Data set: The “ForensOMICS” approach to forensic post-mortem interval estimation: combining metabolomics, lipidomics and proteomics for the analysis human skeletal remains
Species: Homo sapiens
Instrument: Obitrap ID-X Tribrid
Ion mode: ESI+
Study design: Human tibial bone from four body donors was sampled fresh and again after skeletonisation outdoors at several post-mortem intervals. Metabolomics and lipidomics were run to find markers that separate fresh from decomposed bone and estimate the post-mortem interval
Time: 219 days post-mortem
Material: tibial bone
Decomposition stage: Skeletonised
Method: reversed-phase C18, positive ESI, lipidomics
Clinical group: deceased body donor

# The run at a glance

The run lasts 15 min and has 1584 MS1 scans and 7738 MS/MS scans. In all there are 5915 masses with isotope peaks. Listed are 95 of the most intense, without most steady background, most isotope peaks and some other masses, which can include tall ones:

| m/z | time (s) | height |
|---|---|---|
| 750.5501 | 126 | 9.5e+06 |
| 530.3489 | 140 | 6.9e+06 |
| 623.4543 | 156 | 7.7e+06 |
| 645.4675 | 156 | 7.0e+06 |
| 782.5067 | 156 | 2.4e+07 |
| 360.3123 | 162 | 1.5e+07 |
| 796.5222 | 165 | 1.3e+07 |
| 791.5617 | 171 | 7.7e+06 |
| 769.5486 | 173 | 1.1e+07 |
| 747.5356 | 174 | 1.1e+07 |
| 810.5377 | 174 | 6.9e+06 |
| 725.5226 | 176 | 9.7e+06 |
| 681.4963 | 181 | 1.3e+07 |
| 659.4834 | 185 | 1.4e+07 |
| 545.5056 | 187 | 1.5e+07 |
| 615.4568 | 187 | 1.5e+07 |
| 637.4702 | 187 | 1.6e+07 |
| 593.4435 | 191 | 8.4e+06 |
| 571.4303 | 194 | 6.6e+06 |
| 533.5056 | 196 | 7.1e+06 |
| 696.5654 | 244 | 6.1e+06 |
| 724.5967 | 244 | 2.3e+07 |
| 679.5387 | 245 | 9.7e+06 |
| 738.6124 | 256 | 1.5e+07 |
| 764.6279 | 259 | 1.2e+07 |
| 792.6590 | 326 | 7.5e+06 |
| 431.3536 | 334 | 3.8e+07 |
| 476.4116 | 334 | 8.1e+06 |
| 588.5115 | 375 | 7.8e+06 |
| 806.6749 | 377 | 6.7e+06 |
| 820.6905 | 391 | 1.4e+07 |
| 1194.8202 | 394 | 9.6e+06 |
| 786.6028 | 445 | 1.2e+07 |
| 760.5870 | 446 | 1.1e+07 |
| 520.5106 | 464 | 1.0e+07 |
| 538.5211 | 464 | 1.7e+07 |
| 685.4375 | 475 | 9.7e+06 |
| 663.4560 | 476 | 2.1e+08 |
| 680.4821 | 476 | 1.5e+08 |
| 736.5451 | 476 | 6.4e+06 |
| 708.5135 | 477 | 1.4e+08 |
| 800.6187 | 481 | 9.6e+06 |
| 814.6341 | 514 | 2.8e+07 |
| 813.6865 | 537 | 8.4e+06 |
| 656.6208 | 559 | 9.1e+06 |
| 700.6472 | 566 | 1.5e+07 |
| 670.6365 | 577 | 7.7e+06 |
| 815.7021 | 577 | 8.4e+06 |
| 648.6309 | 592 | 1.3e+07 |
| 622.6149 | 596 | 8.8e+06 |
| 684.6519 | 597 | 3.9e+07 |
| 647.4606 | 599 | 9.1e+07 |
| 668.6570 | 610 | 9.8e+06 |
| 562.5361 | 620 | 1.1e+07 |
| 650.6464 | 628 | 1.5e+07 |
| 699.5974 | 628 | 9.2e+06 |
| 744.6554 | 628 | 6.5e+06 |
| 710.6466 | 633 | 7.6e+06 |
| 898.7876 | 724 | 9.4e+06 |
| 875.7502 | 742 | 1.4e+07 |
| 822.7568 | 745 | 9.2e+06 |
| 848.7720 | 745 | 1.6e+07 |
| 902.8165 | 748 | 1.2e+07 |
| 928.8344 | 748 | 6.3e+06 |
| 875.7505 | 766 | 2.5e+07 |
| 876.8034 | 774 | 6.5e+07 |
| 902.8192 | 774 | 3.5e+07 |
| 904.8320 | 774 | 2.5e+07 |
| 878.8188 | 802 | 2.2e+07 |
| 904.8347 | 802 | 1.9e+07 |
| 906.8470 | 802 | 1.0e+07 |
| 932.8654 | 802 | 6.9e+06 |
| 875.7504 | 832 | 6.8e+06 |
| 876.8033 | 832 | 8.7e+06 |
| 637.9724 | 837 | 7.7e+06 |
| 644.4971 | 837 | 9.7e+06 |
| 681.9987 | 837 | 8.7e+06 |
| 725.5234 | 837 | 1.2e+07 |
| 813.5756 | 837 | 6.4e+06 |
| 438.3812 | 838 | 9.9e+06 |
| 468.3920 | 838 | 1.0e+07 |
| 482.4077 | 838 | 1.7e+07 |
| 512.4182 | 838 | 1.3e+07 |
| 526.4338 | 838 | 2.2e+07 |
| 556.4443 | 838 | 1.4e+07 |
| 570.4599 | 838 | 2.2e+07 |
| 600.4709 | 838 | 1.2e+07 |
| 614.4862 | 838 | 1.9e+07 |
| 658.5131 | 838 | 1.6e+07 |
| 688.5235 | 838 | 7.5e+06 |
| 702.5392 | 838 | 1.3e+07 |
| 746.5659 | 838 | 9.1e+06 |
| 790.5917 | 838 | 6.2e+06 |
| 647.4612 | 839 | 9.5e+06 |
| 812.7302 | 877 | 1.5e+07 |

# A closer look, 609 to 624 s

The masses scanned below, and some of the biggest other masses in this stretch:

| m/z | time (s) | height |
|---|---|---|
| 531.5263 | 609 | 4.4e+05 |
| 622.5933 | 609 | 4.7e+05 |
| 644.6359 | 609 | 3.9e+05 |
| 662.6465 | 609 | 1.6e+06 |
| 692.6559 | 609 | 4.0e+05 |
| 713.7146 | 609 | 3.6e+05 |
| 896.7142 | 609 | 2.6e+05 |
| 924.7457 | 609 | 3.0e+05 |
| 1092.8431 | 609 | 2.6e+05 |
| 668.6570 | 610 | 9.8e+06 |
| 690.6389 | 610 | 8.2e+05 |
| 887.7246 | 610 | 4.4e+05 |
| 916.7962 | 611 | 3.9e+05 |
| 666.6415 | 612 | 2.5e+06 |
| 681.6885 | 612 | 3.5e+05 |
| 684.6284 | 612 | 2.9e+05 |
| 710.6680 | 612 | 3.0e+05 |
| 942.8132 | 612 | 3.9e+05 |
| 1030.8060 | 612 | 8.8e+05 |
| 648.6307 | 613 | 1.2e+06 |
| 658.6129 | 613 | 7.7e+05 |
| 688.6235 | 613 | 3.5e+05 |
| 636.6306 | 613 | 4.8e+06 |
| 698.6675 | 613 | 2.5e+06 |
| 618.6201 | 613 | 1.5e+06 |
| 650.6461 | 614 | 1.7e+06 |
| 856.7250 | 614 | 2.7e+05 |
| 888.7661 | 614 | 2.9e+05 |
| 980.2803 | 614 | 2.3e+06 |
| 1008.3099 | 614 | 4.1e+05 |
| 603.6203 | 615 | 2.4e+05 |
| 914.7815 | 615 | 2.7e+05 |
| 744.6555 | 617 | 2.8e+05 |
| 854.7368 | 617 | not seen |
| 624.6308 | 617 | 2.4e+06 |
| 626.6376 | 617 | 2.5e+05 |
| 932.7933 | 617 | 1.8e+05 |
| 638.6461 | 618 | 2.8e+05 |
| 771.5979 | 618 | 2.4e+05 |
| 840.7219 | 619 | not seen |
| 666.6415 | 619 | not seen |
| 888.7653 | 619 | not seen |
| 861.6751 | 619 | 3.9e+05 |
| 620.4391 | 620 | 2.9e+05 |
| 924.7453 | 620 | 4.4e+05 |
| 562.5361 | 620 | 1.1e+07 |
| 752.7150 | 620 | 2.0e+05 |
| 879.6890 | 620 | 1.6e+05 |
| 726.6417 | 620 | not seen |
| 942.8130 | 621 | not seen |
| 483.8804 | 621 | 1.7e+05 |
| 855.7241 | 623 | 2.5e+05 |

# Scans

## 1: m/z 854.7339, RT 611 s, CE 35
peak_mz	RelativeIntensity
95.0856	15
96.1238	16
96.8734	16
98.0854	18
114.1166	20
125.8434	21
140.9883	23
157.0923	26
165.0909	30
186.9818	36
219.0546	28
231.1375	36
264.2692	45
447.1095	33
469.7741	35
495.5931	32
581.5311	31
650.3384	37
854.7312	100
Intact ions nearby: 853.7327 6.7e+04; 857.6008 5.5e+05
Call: Tentative composition C55H97O6+. What was isolated is the M+1 isotope of that ion.

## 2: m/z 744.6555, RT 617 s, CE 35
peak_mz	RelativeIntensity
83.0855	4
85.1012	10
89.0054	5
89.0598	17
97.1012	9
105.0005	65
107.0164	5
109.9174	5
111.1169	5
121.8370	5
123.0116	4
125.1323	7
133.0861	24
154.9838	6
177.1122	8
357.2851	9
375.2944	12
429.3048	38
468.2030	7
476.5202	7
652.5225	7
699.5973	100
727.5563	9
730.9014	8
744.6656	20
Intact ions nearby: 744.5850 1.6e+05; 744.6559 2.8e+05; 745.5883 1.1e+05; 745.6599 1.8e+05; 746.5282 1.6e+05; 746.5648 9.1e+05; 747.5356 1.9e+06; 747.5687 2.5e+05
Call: Precursor loses C2H7N to 699.5973. Low-mass fragments fit 125.1323 C9H17+, 111.1169 C8H15+, 97.1012 C7H13+, 89.0598 C4H9O2+, 85.1012 C6H13+. Commonly read as 89.0598 (polyethylene glycol unit), though other structures fit. Formula: undetermined. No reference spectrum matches.

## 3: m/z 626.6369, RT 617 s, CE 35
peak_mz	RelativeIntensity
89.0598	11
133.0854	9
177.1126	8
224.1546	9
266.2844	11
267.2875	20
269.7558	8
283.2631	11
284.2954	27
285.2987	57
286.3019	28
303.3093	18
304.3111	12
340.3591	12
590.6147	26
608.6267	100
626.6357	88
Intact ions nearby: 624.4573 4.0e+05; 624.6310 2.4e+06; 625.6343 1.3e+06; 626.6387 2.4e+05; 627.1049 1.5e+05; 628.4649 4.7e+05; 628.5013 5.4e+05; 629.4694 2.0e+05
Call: Tentative composition C40H82NO3+. What was isolated is the M+2 isotope of that ion.

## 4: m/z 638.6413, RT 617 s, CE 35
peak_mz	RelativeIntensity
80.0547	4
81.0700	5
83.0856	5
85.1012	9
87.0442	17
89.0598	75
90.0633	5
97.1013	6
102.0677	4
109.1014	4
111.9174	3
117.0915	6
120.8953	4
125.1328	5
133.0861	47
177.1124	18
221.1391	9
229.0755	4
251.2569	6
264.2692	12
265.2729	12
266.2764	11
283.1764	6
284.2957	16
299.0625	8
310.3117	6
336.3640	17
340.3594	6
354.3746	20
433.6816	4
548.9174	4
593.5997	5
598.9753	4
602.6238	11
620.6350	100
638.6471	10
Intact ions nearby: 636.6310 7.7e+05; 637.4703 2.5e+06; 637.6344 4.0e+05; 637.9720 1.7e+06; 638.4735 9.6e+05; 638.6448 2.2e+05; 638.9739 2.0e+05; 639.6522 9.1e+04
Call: Low-mass fragments fit 125.1328 C9H17+, 117.0915 C6H13O2+, 97.1013 C7H13+, 89.0598 C4H9O2+, 87.0442 C4H7O2+, 85.1012 C6H13+, 83.0856 C6H11+, 81.0700 C6H9+. Commonly read as 89.0598 (polyethylene glycol unit), though other structures fit. Formula: undetermined. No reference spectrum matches. The spectrum may be mixed.

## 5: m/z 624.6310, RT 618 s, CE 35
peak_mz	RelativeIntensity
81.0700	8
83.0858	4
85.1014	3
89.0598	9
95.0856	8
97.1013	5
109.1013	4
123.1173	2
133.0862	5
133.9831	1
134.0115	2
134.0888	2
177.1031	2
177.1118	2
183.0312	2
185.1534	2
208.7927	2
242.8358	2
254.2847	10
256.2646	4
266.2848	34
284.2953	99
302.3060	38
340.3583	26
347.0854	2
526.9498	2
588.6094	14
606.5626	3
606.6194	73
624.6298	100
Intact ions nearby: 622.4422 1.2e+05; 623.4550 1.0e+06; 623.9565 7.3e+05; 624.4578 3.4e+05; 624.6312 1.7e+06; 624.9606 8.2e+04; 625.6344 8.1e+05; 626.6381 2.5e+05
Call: [M+H]+ of Cer 40:0;O2, C40H81NO3; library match, given at the level the spectrum supports. Sum composition; the individual chains are not resolved.
Peaks: 624.6298: precursor; 606.6194: C40H80NO2+ loss of H2O; 588.6094: C40H78NO+ loss of 2 H2O; 340.3583: C22H46NO+; 302.3060: C18H40NO2+; 284.2953: C18H38NO+; 266.2848: C18H36N+; 254.2847: C17H36N+; 123.1173: C9H15+; 109.1013: C8H13+; 97.1013: C7H13+; 95.0856: C7H11+

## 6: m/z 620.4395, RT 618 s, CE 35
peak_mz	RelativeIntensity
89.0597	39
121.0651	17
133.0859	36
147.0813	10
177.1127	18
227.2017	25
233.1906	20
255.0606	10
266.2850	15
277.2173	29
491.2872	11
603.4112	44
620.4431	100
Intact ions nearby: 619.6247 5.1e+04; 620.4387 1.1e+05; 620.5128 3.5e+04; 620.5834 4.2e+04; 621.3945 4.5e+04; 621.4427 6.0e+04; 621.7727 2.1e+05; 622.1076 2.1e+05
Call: Precursor loses NH3 to 603.4112. Low-mass fragments fit 121.0651 C8H9O+, 89.0597 C4H9O2+. Commonly read as 89.0597 (polyethylene glycol unit), though other structures fit. Formula: undetermined. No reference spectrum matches. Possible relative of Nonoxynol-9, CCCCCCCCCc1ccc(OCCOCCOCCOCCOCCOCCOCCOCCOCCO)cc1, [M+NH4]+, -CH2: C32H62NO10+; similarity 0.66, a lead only.

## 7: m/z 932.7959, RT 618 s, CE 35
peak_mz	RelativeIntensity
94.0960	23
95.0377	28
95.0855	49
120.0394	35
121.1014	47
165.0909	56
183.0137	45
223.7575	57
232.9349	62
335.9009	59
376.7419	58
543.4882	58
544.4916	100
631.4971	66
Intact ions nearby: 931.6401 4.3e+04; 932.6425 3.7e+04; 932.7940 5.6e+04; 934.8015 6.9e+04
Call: Tentative composition C57H106NO8+. A better scan would help confirm this.

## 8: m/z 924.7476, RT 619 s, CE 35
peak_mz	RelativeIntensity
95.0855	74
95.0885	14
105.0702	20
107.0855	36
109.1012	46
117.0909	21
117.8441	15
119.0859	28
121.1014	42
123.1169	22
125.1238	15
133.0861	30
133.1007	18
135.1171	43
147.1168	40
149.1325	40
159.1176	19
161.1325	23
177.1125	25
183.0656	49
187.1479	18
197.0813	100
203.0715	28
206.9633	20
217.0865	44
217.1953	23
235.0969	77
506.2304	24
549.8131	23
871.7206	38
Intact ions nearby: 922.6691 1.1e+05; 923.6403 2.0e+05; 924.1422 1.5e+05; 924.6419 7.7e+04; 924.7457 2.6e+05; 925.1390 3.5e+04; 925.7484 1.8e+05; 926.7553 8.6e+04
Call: Low-mass fragments fit 161.1325 C12H17+, 149.1325 C11H17+, 147.1168 C11H15+, 135.1171 C10H15+, 123.1169 C9H15+, 121.1014 C9H13+, 119.0859 C9H11+, 117.0909 C6H13O2+, 109.1012 C8H13+, 107.0855 C8H11+, 105.0702 C8H9+, 95.0855 C7H11+. Formula: undetermined. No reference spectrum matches.

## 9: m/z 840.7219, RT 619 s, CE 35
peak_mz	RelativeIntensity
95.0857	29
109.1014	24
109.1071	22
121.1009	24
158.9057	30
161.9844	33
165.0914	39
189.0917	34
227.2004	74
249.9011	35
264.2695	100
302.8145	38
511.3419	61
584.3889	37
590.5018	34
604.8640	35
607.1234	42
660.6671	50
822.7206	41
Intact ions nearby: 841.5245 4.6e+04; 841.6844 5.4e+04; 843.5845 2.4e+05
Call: Low-mass fragments fit 165.0914 C10H13O2+, 121.1009 C9H13+, 109.1014 C8H13+, 95.0857 C7H11+. Formula: undetermined. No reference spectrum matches.

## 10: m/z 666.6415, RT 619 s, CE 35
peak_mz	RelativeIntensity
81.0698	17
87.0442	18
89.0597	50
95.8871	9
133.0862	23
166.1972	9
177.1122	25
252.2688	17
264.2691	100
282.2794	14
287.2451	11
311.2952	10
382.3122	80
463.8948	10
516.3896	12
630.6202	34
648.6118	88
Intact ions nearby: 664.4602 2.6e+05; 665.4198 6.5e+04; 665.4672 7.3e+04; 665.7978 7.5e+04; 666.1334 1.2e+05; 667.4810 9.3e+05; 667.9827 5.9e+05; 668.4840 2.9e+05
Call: Likely formula C42H83NO4 ([M+H]+, ion C42H84NO4+).
Peaks: 630.6202: C42H80NO2+ loss of 2 H2O; 311.2952: C20H39O2+; 282.2794: C18H36NO+; 264.2691: C18H34N+; 252.2688: C17H34N+; 87.0442: C4H7O2+; 81.0698: C6H9+

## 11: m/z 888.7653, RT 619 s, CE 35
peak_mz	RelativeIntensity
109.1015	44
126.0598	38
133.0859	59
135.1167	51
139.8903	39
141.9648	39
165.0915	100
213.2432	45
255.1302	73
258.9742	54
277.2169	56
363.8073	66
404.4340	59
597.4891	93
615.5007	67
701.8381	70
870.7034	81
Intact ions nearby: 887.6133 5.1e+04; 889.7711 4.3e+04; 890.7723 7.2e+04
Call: Tentative composition C55H102NO7+. A better scan would help confirm this.

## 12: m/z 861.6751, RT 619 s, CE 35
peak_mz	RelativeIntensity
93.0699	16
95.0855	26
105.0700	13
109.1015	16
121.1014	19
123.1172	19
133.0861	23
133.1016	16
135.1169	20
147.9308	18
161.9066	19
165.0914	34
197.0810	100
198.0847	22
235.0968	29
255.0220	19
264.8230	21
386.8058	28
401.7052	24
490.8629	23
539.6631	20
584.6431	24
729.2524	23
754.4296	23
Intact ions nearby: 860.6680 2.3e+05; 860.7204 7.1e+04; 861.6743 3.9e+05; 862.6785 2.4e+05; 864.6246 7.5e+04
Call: Low-mass fragments fit 165.0914 C10H13O2+, 135.1169 C10H15+, 123.1172 C9H15+, 121.1014 C9H13+, 109.1015 C8H13+, 105.0700 C8H9+, 95.0855 C7H11+, 93.0699 C7H9+. Formula: undetermined. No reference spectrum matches.

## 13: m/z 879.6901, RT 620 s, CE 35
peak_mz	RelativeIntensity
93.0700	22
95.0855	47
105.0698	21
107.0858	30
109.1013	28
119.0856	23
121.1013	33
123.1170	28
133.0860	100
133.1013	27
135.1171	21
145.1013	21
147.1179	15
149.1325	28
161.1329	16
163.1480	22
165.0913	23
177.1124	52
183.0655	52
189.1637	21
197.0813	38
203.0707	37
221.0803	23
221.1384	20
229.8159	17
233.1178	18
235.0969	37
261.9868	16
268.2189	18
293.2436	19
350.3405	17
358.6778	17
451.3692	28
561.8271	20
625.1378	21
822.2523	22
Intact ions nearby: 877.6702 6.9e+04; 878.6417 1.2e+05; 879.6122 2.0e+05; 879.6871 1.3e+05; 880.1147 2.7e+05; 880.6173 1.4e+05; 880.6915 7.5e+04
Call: Low-mass fragments fit 165.0913 C10H13O2+, 163.1480 C12H19+, 161.1329 C12H17+, 149.1325 C11H17+, 145.1013 C11H13+, 135.1171 C10H15+, 123.1170 C9H15+, 121.1013 C9H13+, 119.0856 C9H11+, 109.1013 C8H13+, 107.0858 C8H11+, 105.0698 C8H9+, 95.0855 C7H11+, 93.0700 C7H9+. Formula: undetermined. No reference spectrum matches. The spectrum may be mixed.

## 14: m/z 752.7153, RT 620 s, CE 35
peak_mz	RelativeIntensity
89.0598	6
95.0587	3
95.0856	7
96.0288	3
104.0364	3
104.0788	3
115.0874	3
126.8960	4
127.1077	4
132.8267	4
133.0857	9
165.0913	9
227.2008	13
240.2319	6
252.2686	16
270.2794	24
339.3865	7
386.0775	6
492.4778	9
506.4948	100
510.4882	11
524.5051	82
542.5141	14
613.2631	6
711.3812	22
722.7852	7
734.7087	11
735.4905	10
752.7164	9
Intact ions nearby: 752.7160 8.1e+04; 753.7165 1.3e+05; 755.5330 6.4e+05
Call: Low-mass fragments fit 165.0913 C10H13O2+, 95.0856 C7H11+, 89.0598 C4H9O2+. Formula: undetermined. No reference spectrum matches.

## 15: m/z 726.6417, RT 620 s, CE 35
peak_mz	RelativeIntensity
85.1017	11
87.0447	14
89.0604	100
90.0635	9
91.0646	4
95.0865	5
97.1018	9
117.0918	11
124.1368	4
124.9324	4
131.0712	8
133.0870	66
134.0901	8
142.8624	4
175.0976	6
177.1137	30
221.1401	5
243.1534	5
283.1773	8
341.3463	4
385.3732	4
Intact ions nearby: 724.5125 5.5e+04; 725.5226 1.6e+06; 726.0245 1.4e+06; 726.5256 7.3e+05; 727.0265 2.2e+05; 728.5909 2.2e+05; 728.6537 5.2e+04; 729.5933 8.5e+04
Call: Low-mass fragments fit 97.1018 C7H13+, 89.0604 C4H9O2+, 87.0447 C4H7O2+, 85.1017 C6H13+. Commonly read as 89.0604 (polyethylene glycol unit), though other structures fit. Formula: undetermined. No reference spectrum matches.

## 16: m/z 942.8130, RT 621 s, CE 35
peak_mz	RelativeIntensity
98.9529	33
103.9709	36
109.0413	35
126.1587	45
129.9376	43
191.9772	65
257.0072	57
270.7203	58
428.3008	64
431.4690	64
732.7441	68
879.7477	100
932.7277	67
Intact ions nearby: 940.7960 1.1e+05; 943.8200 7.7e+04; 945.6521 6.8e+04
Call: Tentative composition C59H108NO7+. A better scan would help confirm this. Some main peaks are unassigned, so the spectrum may be mixed.

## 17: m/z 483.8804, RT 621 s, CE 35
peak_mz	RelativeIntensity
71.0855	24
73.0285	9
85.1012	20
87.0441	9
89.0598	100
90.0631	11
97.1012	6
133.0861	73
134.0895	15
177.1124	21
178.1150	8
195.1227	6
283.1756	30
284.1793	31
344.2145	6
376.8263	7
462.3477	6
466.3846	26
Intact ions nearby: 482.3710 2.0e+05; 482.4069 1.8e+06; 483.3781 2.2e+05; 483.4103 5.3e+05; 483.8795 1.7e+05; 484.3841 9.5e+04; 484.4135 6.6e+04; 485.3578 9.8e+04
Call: Low-mass fragments fit 97.1012 C7H13+, 89.0598 C4H9O2+, 87.0441 C4H7O2+, 85.1012 C6H13+, 73.0285 C3H5O2+, 71.0855 C5H11+. Commonly read as 89.0598 (polyethylene glycol unit), though other structures fit. Formula: undetermined. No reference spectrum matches. The spectrum may be mixed.

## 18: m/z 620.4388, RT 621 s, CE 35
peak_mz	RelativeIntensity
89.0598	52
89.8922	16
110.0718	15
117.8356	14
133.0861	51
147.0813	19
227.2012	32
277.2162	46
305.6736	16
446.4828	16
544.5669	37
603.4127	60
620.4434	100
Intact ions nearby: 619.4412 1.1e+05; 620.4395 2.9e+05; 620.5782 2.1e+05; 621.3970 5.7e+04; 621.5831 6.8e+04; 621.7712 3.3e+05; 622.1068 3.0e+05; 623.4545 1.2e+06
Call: Tentative composition C32H62NO10+.
Peaks: 620.4434: precursor; 603.4127: C32H59O10+ loss of NH3; 277.2162: C18H29O2+; 227.2012: C14H27O2+; 147.0813: C10H11O+; 89.0598: C4H9O2+
Candidates for C32H58O10 [M+NH4]+, with the chance of each: CCCCCCCCc1ccc(OCCOCCOCCOCCOCCOCCOCCOCCOCCO)cc1, p=29%; other, p=71%

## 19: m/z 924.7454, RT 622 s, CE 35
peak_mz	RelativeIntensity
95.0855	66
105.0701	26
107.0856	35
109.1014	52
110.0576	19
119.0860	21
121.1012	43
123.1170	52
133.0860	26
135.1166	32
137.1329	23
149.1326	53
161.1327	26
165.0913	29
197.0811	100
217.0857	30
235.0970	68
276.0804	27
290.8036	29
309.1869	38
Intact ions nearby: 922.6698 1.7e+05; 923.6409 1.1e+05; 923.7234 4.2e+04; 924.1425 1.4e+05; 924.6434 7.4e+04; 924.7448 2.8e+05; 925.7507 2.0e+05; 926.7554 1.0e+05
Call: Tentative composition C54H103NO8P+.
Peaks: 235.0970: C13H15O4+; 217.0857: C13H13O3+; 197.0811: C10H13O4+; 165.0913: C10H13O2+; 161.1327: C12H17+; 149.1326: C11H17+; 137.1329: C10H17+; 135.1166: C10H15+; 123.1170: C9H15+; 121.1012: C9H13+; 119.0860: C9H11+; 109.1014: C8H13+; 107.0856: C8H11+; 105.0701: C8H9+; 95.0855: C7H11+

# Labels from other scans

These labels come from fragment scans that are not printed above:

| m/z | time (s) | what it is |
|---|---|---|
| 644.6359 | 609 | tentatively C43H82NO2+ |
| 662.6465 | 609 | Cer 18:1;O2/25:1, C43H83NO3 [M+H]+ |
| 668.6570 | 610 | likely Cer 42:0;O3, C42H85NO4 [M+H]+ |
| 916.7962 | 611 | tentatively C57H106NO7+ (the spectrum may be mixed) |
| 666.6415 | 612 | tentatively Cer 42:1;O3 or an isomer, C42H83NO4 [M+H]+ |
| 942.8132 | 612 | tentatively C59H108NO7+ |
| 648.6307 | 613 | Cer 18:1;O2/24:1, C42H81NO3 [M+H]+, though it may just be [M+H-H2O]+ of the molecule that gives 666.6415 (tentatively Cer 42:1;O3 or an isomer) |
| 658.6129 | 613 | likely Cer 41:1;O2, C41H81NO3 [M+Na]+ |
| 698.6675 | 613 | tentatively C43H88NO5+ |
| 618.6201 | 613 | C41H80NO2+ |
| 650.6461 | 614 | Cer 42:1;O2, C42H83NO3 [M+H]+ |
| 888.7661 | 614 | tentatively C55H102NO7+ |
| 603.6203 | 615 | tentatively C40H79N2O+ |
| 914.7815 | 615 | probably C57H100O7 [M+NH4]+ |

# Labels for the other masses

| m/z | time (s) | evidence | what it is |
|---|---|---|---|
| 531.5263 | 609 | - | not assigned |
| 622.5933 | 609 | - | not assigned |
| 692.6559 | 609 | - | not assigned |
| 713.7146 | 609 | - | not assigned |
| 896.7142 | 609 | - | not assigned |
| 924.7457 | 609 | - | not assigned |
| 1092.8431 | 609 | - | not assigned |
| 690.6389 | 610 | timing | probably [M+Na]+ of the molecule that gives 668.6570 (likely Cer 42:0;O3) |
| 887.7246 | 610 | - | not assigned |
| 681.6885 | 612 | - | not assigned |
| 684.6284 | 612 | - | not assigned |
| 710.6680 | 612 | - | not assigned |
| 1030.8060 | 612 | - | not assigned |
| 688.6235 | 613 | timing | probably [M+Na]+ of the molecule that gives 666.6415 (tentatively Cer 42:1;O3 or an isomer) |
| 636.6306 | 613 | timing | probably [M+H]+ of the molecule that gives 658.6129 (likely Cer 41:1;O2) |
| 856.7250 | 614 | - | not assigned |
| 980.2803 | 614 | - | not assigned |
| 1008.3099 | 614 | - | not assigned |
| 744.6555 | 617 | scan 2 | not assigned |
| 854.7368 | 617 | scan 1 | perhaps an isotope peak of C55H97O6+ (not in the survey scan, so doubtful) |
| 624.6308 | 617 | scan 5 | putatively Cer 40:0;O2, C40H81NO3 [M+H]+ |
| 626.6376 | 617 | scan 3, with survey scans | probably an isotope peak of 624.6308 |
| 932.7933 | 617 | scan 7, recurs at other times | tentatively C57H106NO8+ (perhaps background, or a peak's tail) |
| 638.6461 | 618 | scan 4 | not assigned |
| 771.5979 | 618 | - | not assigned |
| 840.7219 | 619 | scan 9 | not assigned |
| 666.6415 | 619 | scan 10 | probably C42H83NO4 [M+H]+ (not in the survey scan, so doubtful) |
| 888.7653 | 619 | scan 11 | tentatively C55H102NO7+ (not in the survey scan, so doubtful) |
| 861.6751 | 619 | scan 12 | not assigned |
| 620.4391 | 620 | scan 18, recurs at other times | tentatively C32H62NO10+ (perhaps background, or a peak's tail) |
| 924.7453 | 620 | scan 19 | tentatively C54H103NO8P+ |
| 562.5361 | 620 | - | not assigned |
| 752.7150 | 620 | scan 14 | not assigned |
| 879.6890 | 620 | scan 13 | not assigned |
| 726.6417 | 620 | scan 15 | not assigned |
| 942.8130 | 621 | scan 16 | tentatively C59H108NO7+ (the spectrum may be mixed) (not in the survey scan, so doubtful) |
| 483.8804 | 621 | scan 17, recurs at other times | not assigned (perhaps background, or a peak's tail) |
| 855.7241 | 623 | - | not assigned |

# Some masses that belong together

- At 610 s, 2 masses probably come from one molecule, likely Cer 42:0;O3 (C42H85NO4): 668.6570 [M+H]+ and 690.6389 [M+Na]+.
- At 612 s, 2 masses probably come from one molecule, tentatively Cer 42:1;O3 or an isomer (C42H83NO4): 666.6415 [M+H]+ and 688.6235 [M+Na]+.
- At 613 s, 2 masses probably come from one molecule, likely Cer 41:1;O2 (C41H81NO3): 658.6129 [M+Na]+ and 636.6306 [M+H]+.